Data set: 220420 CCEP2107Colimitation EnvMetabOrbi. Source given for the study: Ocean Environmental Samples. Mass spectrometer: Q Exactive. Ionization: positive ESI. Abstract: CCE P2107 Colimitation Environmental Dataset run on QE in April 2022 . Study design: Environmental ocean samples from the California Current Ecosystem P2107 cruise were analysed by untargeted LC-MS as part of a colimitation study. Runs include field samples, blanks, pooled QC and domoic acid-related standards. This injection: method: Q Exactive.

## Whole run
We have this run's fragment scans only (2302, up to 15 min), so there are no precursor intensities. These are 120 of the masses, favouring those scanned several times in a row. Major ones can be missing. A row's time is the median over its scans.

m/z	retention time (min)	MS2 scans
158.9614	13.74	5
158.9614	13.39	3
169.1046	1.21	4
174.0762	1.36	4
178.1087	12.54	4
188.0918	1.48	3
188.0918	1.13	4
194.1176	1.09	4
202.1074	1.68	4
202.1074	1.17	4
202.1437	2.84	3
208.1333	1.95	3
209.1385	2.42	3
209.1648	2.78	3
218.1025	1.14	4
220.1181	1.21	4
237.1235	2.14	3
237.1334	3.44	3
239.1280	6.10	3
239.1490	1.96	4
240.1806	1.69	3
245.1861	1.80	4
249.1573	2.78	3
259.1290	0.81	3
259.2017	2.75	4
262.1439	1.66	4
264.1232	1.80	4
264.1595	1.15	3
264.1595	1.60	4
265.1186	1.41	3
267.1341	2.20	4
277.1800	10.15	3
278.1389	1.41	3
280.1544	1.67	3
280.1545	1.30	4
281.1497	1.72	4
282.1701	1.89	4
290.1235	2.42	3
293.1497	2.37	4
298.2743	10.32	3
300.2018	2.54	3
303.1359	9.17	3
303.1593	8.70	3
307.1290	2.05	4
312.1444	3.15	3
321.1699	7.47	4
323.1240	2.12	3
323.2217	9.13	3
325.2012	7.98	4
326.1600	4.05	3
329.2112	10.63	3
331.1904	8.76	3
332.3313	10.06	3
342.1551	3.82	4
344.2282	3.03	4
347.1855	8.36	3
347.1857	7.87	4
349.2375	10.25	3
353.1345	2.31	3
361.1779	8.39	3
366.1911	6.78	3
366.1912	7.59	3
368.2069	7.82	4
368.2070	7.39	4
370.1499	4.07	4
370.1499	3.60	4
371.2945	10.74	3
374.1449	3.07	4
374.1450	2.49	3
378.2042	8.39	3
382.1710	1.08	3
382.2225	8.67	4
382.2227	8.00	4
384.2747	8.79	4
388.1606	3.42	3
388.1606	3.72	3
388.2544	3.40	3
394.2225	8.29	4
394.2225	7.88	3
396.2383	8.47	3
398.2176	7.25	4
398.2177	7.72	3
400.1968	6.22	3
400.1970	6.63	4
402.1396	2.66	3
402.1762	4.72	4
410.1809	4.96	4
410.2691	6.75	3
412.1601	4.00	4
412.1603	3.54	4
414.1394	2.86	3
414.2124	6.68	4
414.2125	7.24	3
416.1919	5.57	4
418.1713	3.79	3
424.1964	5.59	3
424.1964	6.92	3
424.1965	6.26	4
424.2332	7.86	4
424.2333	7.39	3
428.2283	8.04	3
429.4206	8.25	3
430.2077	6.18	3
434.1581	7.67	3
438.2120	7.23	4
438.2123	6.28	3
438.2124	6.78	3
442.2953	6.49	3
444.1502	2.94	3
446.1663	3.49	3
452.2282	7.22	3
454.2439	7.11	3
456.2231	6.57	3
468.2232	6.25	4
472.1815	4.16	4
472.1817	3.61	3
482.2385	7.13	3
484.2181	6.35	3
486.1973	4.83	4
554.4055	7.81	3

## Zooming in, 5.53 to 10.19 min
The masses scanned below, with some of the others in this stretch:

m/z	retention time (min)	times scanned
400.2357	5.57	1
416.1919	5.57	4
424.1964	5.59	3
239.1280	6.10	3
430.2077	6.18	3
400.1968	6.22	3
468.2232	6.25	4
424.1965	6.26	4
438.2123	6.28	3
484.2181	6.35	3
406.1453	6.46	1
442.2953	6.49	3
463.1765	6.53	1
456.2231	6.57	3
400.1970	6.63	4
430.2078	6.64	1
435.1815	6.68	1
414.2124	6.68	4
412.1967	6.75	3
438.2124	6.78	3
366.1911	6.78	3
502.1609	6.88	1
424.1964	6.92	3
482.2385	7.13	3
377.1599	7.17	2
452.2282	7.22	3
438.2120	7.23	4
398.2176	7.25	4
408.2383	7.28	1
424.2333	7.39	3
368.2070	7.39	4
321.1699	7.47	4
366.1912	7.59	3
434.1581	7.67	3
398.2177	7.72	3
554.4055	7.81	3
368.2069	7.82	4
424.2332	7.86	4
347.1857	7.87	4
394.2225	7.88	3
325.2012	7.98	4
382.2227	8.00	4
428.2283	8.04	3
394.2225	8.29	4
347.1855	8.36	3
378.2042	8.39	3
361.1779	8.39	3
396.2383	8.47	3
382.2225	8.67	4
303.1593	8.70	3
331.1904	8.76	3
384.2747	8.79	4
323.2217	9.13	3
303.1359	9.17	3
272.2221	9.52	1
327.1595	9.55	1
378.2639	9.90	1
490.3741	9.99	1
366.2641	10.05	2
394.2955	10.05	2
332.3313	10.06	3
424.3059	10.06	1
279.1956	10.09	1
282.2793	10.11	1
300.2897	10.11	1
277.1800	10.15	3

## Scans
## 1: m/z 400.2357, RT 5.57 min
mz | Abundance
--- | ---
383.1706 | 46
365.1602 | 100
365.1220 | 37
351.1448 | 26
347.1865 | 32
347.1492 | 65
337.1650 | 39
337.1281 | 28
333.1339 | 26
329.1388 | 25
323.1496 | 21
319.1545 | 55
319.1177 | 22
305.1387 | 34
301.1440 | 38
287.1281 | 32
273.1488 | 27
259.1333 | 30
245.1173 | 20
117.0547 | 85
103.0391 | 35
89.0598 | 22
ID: By mass alone: 117.0547 C5H9O3+, 103.0391 C4H7O3+, 89.0598 C4H9O2+. Possible markers: 89.0598 (polyethylene glycol unit).

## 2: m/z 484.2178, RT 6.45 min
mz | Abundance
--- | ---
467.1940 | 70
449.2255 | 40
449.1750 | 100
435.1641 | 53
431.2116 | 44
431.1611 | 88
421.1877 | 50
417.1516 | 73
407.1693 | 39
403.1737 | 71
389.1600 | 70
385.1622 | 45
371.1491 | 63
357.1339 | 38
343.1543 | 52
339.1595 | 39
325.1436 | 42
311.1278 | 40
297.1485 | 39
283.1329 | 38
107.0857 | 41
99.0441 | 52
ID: The ion is C23H34NO10+.
Annotated peaks: 99.0441: C5H7O2+; 107.0857: C8H11+; 325.1436: C20H21O4+; 339.1595: C21H23O4+; 343.1543: C20H23O5+; 357.1339: C20H21O6+; 371.1491: C21H23O6+; 389.1600: C21H25O7+; 407.1693: C21H27O8+ (C2H7NO2 lost); 435.1641: C22H27O9+

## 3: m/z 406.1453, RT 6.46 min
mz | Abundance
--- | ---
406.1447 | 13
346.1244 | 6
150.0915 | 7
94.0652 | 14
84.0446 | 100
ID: By mass alone: 150.0915 C9H12NO+, 94.0652 C6H8N+, 84.0446 C4H6NO+. Possible markers: 84.0446 (glutamate or glutamine fragment). Formula candidates: C15H24N3O10+, score 0.25.

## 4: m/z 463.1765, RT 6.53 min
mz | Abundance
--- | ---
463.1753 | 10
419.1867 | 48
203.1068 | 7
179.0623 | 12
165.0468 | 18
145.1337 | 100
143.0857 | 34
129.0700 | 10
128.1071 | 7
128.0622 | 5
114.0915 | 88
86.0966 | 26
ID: Mass differences fit CO2 to 419.1867. By mass alone: 145.1337 C7H17N2O+, 143.0857 C11H11+, 129.0700 C10H9+, 128.1071 C7H14NO+, 114.0915 C6H12NO+, 86.0966 C5H12N+. Possible markers: 86.0966 (leucine or isoleucine immonium).

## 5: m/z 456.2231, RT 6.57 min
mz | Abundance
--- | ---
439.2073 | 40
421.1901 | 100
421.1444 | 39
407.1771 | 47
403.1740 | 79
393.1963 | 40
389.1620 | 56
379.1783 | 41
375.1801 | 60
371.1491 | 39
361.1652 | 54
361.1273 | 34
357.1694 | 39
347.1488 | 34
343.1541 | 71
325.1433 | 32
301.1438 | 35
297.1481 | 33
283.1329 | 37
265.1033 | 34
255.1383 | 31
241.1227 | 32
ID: Likely formula C22H30O9 ([M+NH4]+, ion C22H34NO9+).

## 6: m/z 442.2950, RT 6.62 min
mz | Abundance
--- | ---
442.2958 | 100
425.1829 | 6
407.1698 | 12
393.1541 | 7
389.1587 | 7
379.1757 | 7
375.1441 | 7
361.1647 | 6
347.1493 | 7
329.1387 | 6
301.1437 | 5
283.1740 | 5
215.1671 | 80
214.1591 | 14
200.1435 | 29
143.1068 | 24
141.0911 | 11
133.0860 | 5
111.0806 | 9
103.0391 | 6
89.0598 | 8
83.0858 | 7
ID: Ion formula probably C27H40NO4+. This scan alone may not settle the call.
Annotated peaks: 83.0858: C6H11+; 103.0391: C4H7O3+; 111.0806: C7H11O+; 141.0911: C8H13O2+; 143.1068: C8H15O2+; 200.1435: C14H18N+; 214.1591: C15H20N+; 215.1671: C15H21N+•; 301.1437: C18H21O4+; 442.2958: C27H40NO4+ (precursor)

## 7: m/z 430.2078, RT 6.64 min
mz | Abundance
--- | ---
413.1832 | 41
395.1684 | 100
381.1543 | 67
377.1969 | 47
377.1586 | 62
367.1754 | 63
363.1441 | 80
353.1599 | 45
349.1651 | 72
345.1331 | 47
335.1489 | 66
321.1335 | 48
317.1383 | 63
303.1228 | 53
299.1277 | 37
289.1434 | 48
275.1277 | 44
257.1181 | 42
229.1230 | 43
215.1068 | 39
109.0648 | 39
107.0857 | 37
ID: Likely formula C20H28O9 ([M+NH4]+, ion C20H32NO9+).
Annotated peaks: 107.0857: C8H11+; 109.0648: C7H9O+; 215.1068: C14H15O2+; 229.1230: C15H17O2+; 289.1434: C17H21O4+; 299.1277: C18H19O4+; 303.1228: C17H19O5+; 317.1383: C18H21O5+; 321.1335: C17H21O6+; 335.1489: C18H23O6+; 345.1331: C19H21O6+; 349.1651: C19H25O6+; 353.1599: C18H25O7+ (C2H7NO2 lost); 363.1441: C19H23O7+; 367.1754: C19H27O7+ (CH5NO2 lost); 381.1543: C19H25O8+

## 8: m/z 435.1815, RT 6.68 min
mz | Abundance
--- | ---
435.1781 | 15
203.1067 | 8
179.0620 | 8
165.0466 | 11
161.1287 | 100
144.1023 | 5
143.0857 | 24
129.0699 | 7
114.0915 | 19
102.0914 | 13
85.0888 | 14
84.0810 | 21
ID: By mass alone: 161.1287 C7H17N2O2+, 144.1023 C7H14NO2+, 143.0857 C11H11+, 129.0699 C10H9+, 114.0915 C6H12NO+, 102.0914 C5H12NO+, 84.0810 C5H10N+. Possible markers: 84.0810 (lysine or pipecolate immonium).

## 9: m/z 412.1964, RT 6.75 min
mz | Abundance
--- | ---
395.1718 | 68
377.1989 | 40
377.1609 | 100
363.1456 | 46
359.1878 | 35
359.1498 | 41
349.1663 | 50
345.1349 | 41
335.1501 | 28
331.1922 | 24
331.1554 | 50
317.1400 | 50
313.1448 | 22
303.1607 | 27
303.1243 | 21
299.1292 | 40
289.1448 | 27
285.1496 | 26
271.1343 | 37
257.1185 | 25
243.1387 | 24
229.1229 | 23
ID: Likely formula C20H26O8 ([M+NH4]+, ion C20H30NO8+).

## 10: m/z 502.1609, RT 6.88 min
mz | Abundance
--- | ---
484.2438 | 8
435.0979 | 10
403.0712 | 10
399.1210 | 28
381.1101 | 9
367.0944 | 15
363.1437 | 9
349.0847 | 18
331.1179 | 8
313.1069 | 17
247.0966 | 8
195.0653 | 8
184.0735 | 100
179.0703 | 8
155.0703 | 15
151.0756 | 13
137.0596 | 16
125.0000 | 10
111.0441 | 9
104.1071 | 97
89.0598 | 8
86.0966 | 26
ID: By mass alone: 155.0703 C8H11O3+, 151.0756 C9H11O2+, 111.0441 C6H7O2+, 104.1071 C5H14NO+, 89.0598 C4H9O2+, 86.0966 C5H12N+. Possible markers: 104.1071 (choline).

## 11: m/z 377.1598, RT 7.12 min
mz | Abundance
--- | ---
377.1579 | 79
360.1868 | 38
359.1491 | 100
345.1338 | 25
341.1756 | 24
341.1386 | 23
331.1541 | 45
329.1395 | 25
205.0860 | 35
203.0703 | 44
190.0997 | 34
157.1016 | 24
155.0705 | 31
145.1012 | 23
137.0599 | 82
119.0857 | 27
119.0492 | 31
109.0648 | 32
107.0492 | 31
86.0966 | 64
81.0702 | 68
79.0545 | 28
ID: Mass differences fit H2O to 359.1491, CH4O to 345.1338, 2 H2O to 341.1386, CH2O2 to 331.1541. By mass alone: 157.1016 C12H13+, 155.0705 C8H11O3+, 145.1012 C11H13+, 137.0599 C8H9O2+, 119.0857 C9H11+, 109.0648 C7H9O+, 107.0492 C7H7O+, 86.0966 C5H12N+, 81.0702 C6H9+, 79.0545 C6H7+. Possible markers: 86.0966 (leucine or isoleucine immonium).

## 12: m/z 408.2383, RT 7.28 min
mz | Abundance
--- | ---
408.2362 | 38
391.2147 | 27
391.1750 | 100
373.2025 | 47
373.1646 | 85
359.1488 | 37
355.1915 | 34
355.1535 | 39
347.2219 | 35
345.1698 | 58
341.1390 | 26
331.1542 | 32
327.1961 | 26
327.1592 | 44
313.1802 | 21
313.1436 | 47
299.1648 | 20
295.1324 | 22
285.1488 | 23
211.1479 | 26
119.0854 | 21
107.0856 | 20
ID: Likely formula C22H30O6 ([M+NH4]+, ion C22H34NO6+).
Annotated peaks: 107.0856: C8H11+; 119.0854: C9H11+; 211.1479: C16H19+; 295.1324: C19H19O3+; 299.1648: C19H23O3+; 313.1436: C19H21O4+; 313.1802: C20H25O3+; 327.1592: C20H23O4+; 327.1961: C21H27O3+; 331.1542: C19H23O5+; 345.1698: C20H25O5+; 347.2219: C21H31O4+ (CH3NO2 lost); 355.1915: C22H27O4+ (2 H2O + NH3 lost); 408.2362: C22H34NO6+ (precursor)

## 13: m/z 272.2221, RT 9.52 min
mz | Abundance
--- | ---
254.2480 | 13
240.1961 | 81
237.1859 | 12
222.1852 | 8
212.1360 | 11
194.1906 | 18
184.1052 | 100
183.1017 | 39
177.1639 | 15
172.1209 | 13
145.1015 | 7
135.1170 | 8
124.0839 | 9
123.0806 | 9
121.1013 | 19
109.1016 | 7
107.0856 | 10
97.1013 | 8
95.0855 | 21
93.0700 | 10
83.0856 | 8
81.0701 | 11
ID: The ion is C15H30NO3+.
Annotated peaks: 81.0701: C6H9+; 83.0856: C6H11+; 93.0700: C7H9+; 95.0855: C7H11+; 97.1013: C7H13+; 107.0856: C8H11+; 109.1016: C8H13+; 121.1013: C9H13+; 123.0806: C8H11O+; 135.1170: C10H15+; 145.1015: C11H13+; 177.1639: C13H21+; 194.1906: C13H24N+ (C2H6O3 lost); 222.1852: C14H24NO+; 237.1859: C15H25O2+ (H2O + NH3 lost); 240.1961: C14H26NO2+ (CH4O lost)

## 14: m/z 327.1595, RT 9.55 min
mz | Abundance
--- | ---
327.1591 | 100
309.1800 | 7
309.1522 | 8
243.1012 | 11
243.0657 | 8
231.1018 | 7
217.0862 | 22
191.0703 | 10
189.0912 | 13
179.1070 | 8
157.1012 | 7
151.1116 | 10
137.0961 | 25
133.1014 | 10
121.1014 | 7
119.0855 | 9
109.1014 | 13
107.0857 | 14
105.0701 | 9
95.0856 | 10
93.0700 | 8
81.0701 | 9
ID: The ion is C20H23O4+.
Annotated peaks: 81.0701: C6H9+; 93.0700: C7H9+; 95.0856: C7H11+; 105.0701: C8H9+; 107.0857: C8H11+; 109.1014: C8H13+; 119.0855: C9H11+; 121.1014: C9H13+; 133.1014: C10H13+; 137.0961: C9H13O+; 151.1116: C10H15O+; 157.1012: C12H13+; 179.1070: C11H15O2+; 189.0912: C12H13O2+; 191.0703: C11H11O3+; 217.0862: C13H13O3+; 231.1018: C14H15O3+ (C6H8O lost); 243.0657: C14H11O4+ (C6H12 lost); 243.1012: C15H15O3+ (C5H8O lost); 327.1591: C20H23O4+ (precursor)

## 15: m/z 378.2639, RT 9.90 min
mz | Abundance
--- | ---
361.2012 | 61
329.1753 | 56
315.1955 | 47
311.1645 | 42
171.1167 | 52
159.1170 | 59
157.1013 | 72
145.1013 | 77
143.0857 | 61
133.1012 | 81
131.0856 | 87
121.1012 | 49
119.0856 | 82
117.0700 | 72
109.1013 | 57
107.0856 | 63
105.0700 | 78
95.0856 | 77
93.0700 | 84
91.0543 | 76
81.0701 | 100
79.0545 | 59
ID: Likely formula C22H32O4 ([M+NH4]+, ion C22H36NO4+).
Ranked candidates for C22H32O4 [M+NH4]+: Iloprost, CC#CCC(C)C(O)C=CC1C(O)CC2CC(=CCCCC(=O)O)CC21 0.47; other 0.53
Annotated peaks: 79.0545: C6H7+; 81.0701: C6H9+; 91.0543: C7H7+; 93.0700: C7H9+; 95.0856: C7H11+; 105.0700: C8H9+; 107.0856: C8H11+; 109.1013: C8H13+; 117.0700: C9H9+; 119.0856: C9H11+; 121.1012: C9H13+; 131.0856: C10H11+; 133.1012: C10H13+; 143.0857: C11H11+; 145.1013: C11H13+; 157.1013: C12H13+; 159.1170: C12H15+; 171.1167: C13H15+; 315.1955: C20H27O3+

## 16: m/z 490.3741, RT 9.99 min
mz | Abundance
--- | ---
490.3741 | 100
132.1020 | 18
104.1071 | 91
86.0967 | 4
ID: The ion is C26H52NO7+.
Annotated peaks: 86.0967: C5H12N+; 104.1071: C5H14NO+; 132.1020: C6H14NO2+; 490.3741: C26H52NO7+ (precursor)

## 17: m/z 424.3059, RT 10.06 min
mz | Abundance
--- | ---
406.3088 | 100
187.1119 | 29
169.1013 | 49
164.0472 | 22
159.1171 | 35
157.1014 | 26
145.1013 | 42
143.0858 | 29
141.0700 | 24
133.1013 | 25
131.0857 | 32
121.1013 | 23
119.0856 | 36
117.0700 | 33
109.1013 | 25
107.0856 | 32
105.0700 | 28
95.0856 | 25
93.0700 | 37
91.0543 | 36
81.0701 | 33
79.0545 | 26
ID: Likely formula C24H38O5 ([M+NH4]+, ion C24H42NO5+).
Annotated peaks: 79.0545: C6H7+; 81.0701: C6H9+; 91.0543: C7H7+; 93.0700: C7H9+; 95.0856: C7H11+; 105.0700: C8H9+; 107.0856: C8H11+; 109.1013: C8H13+; 117.0700: C9H9+; 119.0856: C9H11+; 121.1013: C9H13+; 131.0857: C10H11+; 133.1013: C10H13+; 141.0700: C11H9+; 143.0858: C11H11+; 145.1013: C11H13+; 157.1014: C12H13+; 159.1171: C12H15+; 164.0472: C9H8O3+•; 169.1013: C13H13+; 187.1119: C13H15O+

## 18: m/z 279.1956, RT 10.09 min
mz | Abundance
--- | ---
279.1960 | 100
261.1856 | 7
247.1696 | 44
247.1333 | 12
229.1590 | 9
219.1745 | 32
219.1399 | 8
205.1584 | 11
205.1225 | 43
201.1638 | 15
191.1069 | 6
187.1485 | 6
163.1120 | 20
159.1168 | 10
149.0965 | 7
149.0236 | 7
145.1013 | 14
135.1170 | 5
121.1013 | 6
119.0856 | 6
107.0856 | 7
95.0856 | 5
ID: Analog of Methyl jasmonate (CCC=CCC1C(=O)CCC1CC(=O)OC); mass difference +54.0470, +C4H6. (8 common, 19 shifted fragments) That gives C17H26O3 ([M+H]+). Treat the relationship as a lead only.
Annotated peaks: 95.0856: C7H11+; 107.0856: C8H11+; 119.0856: C9H11+; 121.1013: C9H13+; 135.1170: C10H15+; 145.1013: C11H13+; 149.0965: C10H13O+; 159.1168: C12H15+; 163.1120: C11H15O+; 187.1485: C14H19+ (C3H8O3 lost); 191.1069: C12H15O2+ (C5H12O lost); 201.1638: C15H21+ (C2H6O3 lost); 205.1225: C13H17O2+ (C4H10O lost); 205.1584: C14H21O+ (C3H6O2 lost); 219.1745: C15H23O+ (C2H4O2 lost); 229.1590: C16H21O+; 247.1696: C16H23O2+ (CH4O lost); 261.1856: C17H25O2+ (H2O lost); 279.1960: C17H27O3+ (precursor)

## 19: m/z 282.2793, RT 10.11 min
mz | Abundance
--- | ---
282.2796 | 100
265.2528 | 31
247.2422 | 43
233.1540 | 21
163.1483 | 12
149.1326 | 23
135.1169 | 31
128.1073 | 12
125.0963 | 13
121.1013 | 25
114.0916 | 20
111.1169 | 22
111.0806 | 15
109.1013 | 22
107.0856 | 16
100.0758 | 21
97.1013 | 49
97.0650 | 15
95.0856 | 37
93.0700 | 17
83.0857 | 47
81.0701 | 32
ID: The ion is C18H36NO+.
Annotated peaks: 81.0701: C6H9+; 83.0857: C6H11+; 93.0700: C7H9+; 95.0856: C7H11+; 97.0650: C6H9O+; 97.1013: C7H13+; 100.0758: C5H10NO+; 107.0856: C8H11+; 109.1013: C8H13+; 111.0806: C7H11O+; 111.1169: C8H15+; 114.0916: C6H12NO+; 121.1013: C9H13+; 125.0963: C8H13O+; 128.1073: C7H14NO+; 135.1169: C10H15+; 149.1326: C11H17+; 247.2422: C18H31+ (H2O + NH3 lost); 265.2528: C18H33O+ (NH3 lost); 282.2796: C18H36NO+ (precursor)

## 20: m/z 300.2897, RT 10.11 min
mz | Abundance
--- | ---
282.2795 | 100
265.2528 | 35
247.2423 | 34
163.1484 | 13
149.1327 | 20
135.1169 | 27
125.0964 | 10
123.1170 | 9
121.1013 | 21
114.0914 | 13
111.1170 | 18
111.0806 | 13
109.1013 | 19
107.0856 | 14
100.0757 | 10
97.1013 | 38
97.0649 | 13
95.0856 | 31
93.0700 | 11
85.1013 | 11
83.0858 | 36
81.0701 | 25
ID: The ion is C18H38NO2+.
Annotated peaks: 81.0701: C6H9+; 83.0858: C6H11+; 85.1013: C6H13+; 93.0700: C7H9+; 95.0856: C7H11+; 97.0649: C6H9O+; 97.1013: C7H13+; 100.0757: C5H10NO+; 107.0856: C8H11+; 109.1013: C8H13+; 111.0806: C7H11O+; 111.1170: C8H15+; 114.0914: C6H12NO+; 121.1013: C9H13+; 123.1170: C9H15+; 125.0964: C8H13O+; 135.1169: C10H15+; 149.1327: C11H17+; 163.1484: C12H19+; 247.2423: C18H31+ (2 H2O + NH3 lost); 265.2528: C18H33O+ (H2O + NH3 lost); 282.2795: C18H36NO+ (H2O lost)

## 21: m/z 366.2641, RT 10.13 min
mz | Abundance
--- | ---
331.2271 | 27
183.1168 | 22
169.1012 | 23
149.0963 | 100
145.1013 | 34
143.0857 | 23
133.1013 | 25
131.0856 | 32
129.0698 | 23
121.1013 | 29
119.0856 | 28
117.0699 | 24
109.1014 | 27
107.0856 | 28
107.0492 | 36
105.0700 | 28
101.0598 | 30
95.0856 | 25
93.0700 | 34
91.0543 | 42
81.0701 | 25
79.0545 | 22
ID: Likely formula C21H32O4 ([M+NH4]+, ion C21H36NO4+).
Annotated peaks: 79.0545: C6H7+; 81.0701: C6H9+; 91.0543: C7H7+; 93.0700: C7H9+; 95.0856: C7H11+; 101.0598: C5H9O2+; 105.0700: C8H9+; 107.0492: C7H7O+; 107.0856: C8H11+; 109.1014: C8H13+; 117.0699: C9H9+; 119.0856: C9H11+; 121.1013: C9H13+; 129.0698: C10H9+; 131.0856: C10H11+; 133.1013: C10H13+; 143.0857: C11H11+; 145.1013: C11H13+; 149.0963: C10H13O+; 169.1012: C13H13+; 183.1168: C14H15+; 331.2271: C21H31O3+ (H2O + NH3 lost)

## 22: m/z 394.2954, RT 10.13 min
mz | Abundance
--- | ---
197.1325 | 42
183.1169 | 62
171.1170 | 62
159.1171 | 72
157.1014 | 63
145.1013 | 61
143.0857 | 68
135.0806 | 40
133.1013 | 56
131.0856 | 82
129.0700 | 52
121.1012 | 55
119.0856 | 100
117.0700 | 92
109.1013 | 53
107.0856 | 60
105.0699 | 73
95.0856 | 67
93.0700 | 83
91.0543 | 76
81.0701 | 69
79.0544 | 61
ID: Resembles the [M+NH4]+ spectrum of 7-hydroxy-1,4a-dimethyl-9-oxo-7-propan-2-yl-2,3,4,4b,5,6,10,10a-octahydrophenanthrene-1-carboxylic acid (CC(C)C1(O)C=C2C(=O)CC3C(C)(C(=O)O)CCCC3(C)C2CC1, m/z 352.2482); the precursor differs by +C3H6. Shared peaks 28, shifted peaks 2. That gives C23H36O4 ([M+NH4]+). Treat the relationship as a lead only.
Annotated peaks: 79.0544: C6H7+; 81.0701: C6H9+; 91.0543: C7H7+; 93.0700: C7H9+; 95.0856: C7H11+; 105.0699: C8H9+; 107.0856: C8H11+; 109.1013: C8H13+; 117.0700: C9H9+; 119.0856: C9H11+; 121.1012: C9H13+; 129.0700: C10H9+; 131.0856: C10H11+; 133.1013: C10H13+; 135.0806: C9H11O+; 143.0857: C11H11+; 145.1013: C11H13+; 157.1014: C12H13+; 159.1171: C12H15+; 171.1170: C13H15+; 183.1169: C14H15+; 197.1325: C15H17+

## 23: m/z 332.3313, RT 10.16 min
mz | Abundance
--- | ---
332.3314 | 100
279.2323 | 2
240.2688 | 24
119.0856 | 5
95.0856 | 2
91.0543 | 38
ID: Benzyl-dimethyl-tetradecylammonium, CCCCCCCCCCCCCC[N+](C)(C)Cc1ccccc1 or a close isomer (C23H42N, [M]+).
Annotated peaks: 91.0543: C7H7+; 95.0856: C7H11+; 119.0856: C9H11+; 240.2688: C16H34N+ (C7H8 lost); 332.3314: C23H42N+ (precursor)

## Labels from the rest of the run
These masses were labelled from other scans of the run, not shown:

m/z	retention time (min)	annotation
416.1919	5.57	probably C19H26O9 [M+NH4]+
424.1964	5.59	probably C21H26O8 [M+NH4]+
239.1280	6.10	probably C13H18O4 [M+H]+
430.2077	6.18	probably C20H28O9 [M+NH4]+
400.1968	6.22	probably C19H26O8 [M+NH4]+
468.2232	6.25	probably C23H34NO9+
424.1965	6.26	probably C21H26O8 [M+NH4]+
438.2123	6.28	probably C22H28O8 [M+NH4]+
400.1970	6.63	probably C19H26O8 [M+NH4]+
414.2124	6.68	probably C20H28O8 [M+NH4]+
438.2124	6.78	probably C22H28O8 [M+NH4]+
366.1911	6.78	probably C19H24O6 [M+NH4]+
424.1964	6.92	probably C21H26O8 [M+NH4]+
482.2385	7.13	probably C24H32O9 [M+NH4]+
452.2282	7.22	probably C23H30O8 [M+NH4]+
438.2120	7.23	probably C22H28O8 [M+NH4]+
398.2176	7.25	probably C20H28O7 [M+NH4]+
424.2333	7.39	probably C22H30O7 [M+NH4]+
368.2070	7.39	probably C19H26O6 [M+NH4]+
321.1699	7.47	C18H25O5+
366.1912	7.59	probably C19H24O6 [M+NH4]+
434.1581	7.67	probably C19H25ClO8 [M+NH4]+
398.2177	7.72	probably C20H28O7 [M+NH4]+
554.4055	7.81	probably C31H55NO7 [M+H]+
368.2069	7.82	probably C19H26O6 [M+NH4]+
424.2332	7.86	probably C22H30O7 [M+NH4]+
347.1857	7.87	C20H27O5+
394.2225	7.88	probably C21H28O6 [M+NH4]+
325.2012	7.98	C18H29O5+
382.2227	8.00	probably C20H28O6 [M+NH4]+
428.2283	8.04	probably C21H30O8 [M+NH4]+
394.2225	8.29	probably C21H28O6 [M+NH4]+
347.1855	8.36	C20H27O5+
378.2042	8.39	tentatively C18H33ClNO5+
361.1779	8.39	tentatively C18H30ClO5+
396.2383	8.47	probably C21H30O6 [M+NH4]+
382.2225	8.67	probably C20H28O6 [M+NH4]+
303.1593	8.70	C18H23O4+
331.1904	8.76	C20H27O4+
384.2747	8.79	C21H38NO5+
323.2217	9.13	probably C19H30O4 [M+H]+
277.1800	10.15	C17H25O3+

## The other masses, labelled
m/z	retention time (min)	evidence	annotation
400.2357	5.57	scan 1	unknown
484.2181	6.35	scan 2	C23H34NO10+
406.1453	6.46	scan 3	unknown
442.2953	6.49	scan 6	tentatively C27H40NO4+
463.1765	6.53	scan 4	unknown
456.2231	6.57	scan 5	probably C22H30O9 [M+NH4]+
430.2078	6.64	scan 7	probably C20H28O9 [M+NH4]+
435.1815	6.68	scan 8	unknown
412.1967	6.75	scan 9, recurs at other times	probably C20H26O8 [M+NH4]+ (perhaps background, or a peak's tail)
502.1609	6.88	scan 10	unknown
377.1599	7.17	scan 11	unknown
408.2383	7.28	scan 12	probably C22H30O6 [M+NH4]+
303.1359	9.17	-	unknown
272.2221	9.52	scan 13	C15H30NO3+
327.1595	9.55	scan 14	C20H23O4+
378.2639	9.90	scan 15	probably C22H32O4 [M+NH4]+
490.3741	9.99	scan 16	C26H52NO7+
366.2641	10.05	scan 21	probably C21H32O4 [M+NH4]+
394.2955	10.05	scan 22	probably C23H36O4 [M+NH4]+
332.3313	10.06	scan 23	Benzyl-dimethyl-tetradecylammonium or an isomer, C23H42N [M]+, usually a lab contaminant
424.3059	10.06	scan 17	probably C24H38O5 [M+NH4]+
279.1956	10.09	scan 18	probably C17H26O3 [M+H]+
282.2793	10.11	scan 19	C18H36NO+
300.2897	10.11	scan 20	C18H38NO2+